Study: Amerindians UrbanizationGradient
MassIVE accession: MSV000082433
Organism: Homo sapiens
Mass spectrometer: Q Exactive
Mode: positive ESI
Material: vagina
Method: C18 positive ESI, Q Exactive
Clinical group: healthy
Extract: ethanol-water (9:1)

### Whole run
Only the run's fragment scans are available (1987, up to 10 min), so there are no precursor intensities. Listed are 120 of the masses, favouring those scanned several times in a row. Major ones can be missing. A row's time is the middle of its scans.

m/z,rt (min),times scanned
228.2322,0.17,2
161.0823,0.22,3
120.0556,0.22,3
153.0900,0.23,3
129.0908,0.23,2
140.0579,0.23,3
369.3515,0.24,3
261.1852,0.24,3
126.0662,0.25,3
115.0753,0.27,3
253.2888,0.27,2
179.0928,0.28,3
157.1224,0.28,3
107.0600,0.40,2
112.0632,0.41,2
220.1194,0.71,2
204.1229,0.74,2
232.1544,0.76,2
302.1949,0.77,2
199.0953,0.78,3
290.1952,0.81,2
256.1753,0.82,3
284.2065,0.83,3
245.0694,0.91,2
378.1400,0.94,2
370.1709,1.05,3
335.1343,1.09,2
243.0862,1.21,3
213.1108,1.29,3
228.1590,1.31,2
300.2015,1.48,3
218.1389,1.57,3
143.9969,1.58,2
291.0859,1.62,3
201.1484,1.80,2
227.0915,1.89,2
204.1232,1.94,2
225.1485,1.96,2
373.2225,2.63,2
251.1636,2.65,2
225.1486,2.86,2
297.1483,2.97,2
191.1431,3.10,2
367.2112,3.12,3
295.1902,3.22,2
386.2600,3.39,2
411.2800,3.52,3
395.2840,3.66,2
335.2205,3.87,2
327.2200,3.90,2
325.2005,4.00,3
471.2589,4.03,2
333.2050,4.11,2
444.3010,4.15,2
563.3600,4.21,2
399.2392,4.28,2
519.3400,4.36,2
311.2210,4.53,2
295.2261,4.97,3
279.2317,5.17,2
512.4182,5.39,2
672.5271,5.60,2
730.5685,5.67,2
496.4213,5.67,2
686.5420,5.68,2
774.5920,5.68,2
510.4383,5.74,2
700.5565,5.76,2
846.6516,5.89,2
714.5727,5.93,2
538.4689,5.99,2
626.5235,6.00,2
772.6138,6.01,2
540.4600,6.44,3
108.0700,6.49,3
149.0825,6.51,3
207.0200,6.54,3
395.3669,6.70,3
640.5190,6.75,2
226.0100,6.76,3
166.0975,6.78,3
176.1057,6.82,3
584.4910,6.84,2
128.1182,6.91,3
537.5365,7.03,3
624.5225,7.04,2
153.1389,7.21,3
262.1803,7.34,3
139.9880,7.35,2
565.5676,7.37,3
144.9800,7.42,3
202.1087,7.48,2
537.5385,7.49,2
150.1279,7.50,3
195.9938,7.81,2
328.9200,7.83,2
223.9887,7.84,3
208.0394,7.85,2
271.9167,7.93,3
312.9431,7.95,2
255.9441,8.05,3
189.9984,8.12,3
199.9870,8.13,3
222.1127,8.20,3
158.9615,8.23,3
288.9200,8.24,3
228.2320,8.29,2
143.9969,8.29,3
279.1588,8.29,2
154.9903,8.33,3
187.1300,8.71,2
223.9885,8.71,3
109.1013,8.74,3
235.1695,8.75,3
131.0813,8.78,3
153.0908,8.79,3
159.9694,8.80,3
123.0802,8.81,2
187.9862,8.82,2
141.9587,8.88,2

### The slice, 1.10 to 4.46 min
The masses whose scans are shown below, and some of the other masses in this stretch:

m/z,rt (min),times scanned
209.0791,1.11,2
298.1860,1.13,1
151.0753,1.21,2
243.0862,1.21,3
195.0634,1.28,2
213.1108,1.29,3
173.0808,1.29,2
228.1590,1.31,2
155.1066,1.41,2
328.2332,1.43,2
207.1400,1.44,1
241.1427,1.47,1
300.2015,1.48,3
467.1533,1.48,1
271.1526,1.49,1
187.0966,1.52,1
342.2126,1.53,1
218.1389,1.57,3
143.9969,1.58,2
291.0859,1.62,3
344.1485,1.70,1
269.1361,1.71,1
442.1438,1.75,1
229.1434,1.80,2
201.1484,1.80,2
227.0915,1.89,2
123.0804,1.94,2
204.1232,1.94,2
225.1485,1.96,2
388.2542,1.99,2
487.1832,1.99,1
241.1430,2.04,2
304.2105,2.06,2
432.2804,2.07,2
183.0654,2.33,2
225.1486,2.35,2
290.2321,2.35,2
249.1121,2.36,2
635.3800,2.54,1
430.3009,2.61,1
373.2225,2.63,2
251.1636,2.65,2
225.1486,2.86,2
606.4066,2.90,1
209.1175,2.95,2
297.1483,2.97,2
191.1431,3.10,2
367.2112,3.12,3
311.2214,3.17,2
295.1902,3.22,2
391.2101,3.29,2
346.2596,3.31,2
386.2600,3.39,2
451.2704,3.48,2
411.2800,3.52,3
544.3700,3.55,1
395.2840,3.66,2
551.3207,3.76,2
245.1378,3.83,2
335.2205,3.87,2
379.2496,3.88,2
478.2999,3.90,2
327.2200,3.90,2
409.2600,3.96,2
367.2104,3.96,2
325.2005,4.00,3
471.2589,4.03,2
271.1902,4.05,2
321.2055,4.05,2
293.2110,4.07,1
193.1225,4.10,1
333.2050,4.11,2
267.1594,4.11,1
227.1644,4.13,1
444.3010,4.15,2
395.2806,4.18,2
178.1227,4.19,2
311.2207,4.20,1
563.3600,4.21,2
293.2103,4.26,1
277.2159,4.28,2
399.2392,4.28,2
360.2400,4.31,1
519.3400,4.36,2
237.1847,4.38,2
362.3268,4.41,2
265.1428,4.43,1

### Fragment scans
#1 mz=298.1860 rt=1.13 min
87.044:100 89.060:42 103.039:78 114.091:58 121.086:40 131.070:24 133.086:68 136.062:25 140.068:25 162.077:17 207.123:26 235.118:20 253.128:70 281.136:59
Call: Composition C12H28NO7+; not identified further.

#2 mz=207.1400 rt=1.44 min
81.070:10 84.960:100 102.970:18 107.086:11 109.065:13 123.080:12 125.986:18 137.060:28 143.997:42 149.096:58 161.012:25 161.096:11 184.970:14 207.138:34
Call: Low-mass fragments fit 149.096 C10H13O+, 109.065 C7H9O+, 81.070 C6H9+.

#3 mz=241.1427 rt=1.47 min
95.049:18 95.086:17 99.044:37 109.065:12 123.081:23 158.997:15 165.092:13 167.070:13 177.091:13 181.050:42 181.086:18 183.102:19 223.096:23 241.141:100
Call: Neutral losses: C6H10O4 to 95.086. Low-mass fragments fit 165.092 C10H13O2+, 109.065 C7H9O+, 99.044 C5H7O2+, 95.086 C7H11+, 95.049 C6H7O+.

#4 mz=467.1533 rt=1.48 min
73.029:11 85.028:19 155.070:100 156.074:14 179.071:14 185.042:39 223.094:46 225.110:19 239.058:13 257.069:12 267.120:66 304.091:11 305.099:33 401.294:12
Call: Low-mass fragments fit 155.070 C8H11O3+, 85.028 C4H5O2+, 73.029 C3H5O2+.

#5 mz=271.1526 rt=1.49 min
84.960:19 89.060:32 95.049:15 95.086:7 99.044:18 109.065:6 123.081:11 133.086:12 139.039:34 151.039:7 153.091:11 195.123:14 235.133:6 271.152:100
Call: Best ion formula, uncertain: C12H24NaO5+. A better scan would help confirm this.

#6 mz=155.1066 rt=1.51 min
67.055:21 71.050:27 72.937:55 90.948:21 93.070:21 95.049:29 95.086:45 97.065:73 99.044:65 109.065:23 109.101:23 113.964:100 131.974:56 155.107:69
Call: Assigned product ions: 99.044 C5H7O2+, 97.065 C6H9O+, 95.086 C7H11+. Composition C9H15O2+; not identified further. Possibly formed in the source.

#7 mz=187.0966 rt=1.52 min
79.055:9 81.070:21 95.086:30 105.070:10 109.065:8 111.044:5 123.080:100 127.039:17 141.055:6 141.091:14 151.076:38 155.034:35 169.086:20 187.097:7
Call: Assigned ions: 151.076 C9H11O2+, 95.086 C7H11+. Ion C9H15O4+, likely [M+H]+ of C9H14O4; structure open.

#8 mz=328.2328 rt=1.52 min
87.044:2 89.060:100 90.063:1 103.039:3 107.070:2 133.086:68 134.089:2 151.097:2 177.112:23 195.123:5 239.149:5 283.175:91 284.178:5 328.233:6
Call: [M+NH4]+ of C14H30O7; best candidate, uncertain: CCOCCOCCOCCOCCOCCOCCO.
Structure candidates for C14H30O7 [M+NH4]+, most likely first:
- CCOCCOCCOCCOCCOCCOCCO, p=0.63
- not listed, p=0.37

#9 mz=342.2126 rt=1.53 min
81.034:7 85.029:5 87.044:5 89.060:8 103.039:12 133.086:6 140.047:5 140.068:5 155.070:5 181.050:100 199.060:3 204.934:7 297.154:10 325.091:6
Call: Best ion formula, uncertain: C14H32NO8+.

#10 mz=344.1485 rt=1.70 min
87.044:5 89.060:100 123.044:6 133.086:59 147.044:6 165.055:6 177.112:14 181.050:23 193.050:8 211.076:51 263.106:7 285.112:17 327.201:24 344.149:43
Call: Assigned ions: 285.112 C17H17O4+, 263.106 C18H15O2+, 211.076 C14H11O2+, 193.050 C10H9O4+, 181.050 C9H9O4+, 165.055 C9H9O3+. Composition C19H22NO5+; not identified further.

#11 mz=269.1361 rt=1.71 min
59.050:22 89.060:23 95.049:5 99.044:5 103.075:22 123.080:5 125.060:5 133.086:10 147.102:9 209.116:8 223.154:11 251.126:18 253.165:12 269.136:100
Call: Composition C12H22NaO5+; not identified further. This ion alone may not settle the call.

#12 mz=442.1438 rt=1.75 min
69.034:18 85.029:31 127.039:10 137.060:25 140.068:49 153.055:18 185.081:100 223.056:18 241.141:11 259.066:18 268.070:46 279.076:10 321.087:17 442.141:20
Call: Low-mass fragments fit 85.029 C4H5O2+, 69.034 C4H5O+.

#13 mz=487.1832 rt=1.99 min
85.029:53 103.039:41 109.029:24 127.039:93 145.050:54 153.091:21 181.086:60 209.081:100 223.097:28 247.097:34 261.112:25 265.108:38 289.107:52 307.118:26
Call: Composition C22H31O12+; not identified further.

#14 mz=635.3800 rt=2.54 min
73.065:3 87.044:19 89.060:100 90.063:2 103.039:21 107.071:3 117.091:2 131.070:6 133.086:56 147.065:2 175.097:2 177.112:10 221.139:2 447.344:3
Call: Ranked ion formulas (unconfirmed): C35H55O10+, score 0.74. Low-mass fragments fit 133.086 C6H13O3+, 131.070 C6H11O3+, 103.039 C4H7O3+, 89.060 C4H9O2+, 87.044 C4H7O2+.

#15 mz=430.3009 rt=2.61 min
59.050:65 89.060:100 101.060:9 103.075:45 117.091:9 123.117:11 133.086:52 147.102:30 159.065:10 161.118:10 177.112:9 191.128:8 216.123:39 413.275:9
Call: Composition C19H44NO9+; not identified further. Class: Organooxygen compounds.

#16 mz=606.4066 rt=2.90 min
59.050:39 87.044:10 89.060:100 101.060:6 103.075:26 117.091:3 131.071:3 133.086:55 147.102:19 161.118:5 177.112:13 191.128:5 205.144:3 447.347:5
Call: Fragments: 133.086 C6H13O3+, 103.075 C5H11O2+, 89.060 C4H9O2+, 59.050 C3H7O+. Ion C27H60NO13+, likely [M+NH4]+ of C27H56O13; structure open.

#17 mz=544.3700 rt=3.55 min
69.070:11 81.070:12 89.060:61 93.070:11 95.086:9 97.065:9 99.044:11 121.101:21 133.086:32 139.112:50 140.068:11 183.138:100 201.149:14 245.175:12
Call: Ion C25H54NO11+, likely [M+NH4]+ of C25H50O11; structure open.

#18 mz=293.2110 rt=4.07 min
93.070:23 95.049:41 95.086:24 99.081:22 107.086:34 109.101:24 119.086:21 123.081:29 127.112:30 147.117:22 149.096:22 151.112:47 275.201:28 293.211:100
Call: Fragment formulas: 151.112 C10H15O+, 107.086 C8H11+, 95.049 C6H7O+. Composition C18H29O3+; not identified further.

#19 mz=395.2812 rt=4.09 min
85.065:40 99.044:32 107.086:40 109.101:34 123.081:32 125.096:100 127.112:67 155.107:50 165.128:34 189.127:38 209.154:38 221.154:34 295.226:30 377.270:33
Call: Composition C23H39O5+; not identified further.

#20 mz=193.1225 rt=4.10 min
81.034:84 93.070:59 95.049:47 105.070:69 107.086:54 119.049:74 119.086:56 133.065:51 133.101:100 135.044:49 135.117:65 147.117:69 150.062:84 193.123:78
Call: Composition C12H17O2+; not identified further.

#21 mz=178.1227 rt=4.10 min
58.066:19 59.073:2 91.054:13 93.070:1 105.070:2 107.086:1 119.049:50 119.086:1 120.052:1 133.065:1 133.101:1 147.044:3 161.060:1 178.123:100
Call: Composition C11H16NO+; not identified further.
Structure candidates for C11H16NO [M]+, most likely first:
- (2-formylphenyl)methyl-trimethylazanium, C[N+](C)(C)Cc1ccccc1C=O, p=0.16
- trimethyl(phenacyl)azanium, C[N+](C)(C)CC(=O)c1ccccc1, p=0.09
- (3-formylphenyl)methyl-trimethylazanium, C[N+](C)(C)Cc1cccc(C=O)c1, p=0.06
- not listed, p=0.69

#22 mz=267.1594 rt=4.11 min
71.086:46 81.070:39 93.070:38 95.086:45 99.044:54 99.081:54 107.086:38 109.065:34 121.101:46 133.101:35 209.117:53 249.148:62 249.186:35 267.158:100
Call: Fragments: 249.148 C15H21O3+, 99.081 C6H11O+, 99.044 C5H7O2+. Composition C15H23O4+; not identified further.
Structure candidates, most likely first:
- CC1=COC2OC3(C)CCC4C(C)CCC1C24OO3 as [M+H]+, p=0.08
- Dihydroartemisinin, CC1CCC2C(C)C(O)OC3OC4(C)CCC1C32OO4 as [M+H-H2O]+, p=0.06
- not listed, p=0.86

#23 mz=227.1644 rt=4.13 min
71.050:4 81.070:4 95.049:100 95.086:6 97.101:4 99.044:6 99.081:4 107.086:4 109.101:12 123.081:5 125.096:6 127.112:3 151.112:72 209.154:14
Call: Assigned ions: 151.112 C10H15O+, 95.049 C6H7O+. Ion C13H23O3+, likely [M+H]+ of C13H22O3; structure open.
Structure candidates for C13H22O3 [M+H]+, most likely first:
- tridecane-2,5,8-trione, CCCCCC(=O)CCC(=O)CCC(C)=O, p=0.10
- not listed, p=0.90

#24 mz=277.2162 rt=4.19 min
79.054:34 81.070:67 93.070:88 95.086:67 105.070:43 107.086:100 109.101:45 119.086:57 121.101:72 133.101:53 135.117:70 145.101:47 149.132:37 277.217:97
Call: Composition C18H29O2+; not identified further.

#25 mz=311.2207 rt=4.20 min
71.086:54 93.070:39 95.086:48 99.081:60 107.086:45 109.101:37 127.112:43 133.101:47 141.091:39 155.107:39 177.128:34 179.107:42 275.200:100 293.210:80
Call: Composition C18H31O4+; not identified further.

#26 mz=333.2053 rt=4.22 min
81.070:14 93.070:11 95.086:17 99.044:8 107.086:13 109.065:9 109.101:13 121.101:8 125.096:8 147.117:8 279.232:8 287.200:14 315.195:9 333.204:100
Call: Composition C18H30NaO4+; not identified further. This ion alone may not settle the call.

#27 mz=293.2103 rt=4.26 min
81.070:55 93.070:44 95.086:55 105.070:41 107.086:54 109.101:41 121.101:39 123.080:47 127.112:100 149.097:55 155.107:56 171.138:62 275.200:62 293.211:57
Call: Fragment formulas: 275.200 C18H27O2+, 127.112 C8H15O+. Composition C18H29O3+; not identified further.

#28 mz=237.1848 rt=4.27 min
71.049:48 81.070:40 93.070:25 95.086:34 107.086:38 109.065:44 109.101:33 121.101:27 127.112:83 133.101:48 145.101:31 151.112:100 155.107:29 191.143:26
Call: Fragments: 151.112 C10H15O+, 127.112 C8H15O+, 71.049 C4H7O+. Composition C15H25O2+; not identified further.

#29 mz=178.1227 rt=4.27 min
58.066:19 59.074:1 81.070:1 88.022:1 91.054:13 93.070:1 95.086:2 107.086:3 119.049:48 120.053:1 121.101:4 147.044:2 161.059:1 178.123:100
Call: Composition C11H16NO+; not identified further.
Structure candidates for C11H16NO [M]+, most likely first:
- (2-formylphenyl)methyl-trimethylazanium, C[N+](C)(C)Cc1ccccc1C=O, p=0.16
- trimethyl(phenacyl)azanium, C[N+](C)(C)CC(=O)c1ccccc1, p=0.09
- (3-formylphenyl)methyl-trimethylazanium, C[N+](C)(C)Cc1cccc(C=O)c1, p=0.06
- not listed, p=0.69

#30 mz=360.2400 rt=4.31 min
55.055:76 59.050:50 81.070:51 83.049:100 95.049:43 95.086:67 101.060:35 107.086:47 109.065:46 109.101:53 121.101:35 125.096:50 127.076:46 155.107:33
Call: Ion C18H34NO6+, likely [M+NH4]+ of C18H30O6; structure open.

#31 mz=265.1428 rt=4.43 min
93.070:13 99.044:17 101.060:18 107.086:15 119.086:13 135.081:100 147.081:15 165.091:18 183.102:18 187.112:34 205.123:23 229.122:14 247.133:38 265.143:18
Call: Composition C15H21O4+; not identified further.

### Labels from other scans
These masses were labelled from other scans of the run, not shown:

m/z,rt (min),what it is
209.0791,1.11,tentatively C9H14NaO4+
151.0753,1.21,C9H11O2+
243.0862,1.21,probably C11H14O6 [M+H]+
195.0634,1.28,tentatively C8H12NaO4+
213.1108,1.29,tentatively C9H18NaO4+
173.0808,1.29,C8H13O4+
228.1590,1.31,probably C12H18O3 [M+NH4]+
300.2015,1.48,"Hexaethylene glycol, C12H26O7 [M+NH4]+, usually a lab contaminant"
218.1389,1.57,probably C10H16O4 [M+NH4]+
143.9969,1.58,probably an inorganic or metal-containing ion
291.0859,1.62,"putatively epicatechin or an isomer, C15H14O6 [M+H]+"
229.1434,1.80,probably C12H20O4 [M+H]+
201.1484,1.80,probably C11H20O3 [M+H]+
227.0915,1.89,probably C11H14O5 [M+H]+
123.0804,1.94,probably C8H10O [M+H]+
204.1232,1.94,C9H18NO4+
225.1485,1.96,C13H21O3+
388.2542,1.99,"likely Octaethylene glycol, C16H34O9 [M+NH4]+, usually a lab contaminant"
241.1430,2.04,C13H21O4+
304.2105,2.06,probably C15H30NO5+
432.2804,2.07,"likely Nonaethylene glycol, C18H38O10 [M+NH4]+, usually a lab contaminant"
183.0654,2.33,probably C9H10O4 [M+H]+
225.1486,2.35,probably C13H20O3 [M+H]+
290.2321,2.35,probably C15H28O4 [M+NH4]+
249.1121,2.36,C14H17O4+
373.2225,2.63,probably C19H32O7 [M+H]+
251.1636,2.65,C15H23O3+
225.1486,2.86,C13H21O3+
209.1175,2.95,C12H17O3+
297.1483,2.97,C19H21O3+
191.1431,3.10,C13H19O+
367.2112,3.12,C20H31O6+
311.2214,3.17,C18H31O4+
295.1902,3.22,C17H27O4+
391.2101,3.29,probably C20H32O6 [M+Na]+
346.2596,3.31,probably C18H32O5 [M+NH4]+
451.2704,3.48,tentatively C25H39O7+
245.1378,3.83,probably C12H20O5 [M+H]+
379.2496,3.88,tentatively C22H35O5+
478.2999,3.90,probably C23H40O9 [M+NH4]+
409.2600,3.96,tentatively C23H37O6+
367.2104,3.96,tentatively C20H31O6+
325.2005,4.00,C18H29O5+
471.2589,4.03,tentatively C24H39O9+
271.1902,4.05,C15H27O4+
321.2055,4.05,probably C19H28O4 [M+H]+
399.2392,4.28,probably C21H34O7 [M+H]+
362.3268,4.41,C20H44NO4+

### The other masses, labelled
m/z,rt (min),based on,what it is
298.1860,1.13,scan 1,C12H28NO7+
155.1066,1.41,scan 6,C9H15O2+
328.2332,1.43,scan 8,"tentatively CCOCCOCCOCCOCCOCCOCCO, C14H30O7 [M+NH4]+, usually a lab contaminant"
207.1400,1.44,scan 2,no label
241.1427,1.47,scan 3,no label
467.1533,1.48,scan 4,no label
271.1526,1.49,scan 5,tentatively C12H24NaO5+
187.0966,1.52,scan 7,probably C9H14O4 [M+H]+
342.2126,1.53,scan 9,tentatively C14H32NO8+
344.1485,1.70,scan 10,C19H22NO5+
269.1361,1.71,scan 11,probably C12H22NaO5+
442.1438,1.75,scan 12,no label
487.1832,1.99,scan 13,C22H31O12+
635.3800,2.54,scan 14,no label
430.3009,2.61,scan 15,"C19H44NO9+, in a PEG-type series, so probably a contaminant"
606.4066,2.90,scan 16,"probably C27H56O13 [M+NH4]+, in a PEG-type series, so probably a contaminant"
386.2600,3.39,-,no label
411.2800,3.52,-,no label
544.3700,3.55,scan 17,probably C25H50O11 [M+NH4]+
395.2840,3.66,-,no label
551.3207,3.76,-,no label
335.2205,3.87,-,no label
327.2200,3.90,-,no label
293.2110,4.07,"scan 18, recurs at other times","C18H29O3+ (perhaps background, or a peak's tail)"
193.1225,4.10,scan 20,C12H17O2+
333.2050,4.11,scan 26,probably C18H30NaO4+
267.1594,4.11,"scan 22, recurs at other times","C15H23O4+ (perhaps background, or a peak's tail)"
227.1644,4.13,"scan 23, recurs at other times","probably C13H22O3 [M+H]+ (perhaps background, or a peak's tail)"
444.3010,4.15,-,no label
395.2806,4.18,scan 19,C23H39O5+
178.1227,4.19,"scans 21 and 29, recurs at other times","C11H16NO+ (perhaps background, or a peak's tail)"
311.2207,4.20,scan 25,C18H31O4+
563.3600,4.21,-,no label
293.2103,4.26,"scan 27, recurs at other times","C18H29O3+ (perhaps background, or a peak's tail)"
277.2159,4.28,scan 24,C18H29O2+
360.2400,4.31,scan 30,probably C18H30O6 [M+NH4]+
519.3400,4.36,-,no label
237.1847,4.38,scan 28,C15H25O2+
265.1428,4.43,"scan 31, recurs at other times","C15H21O4+ (perhaps background, or a peak's tail)"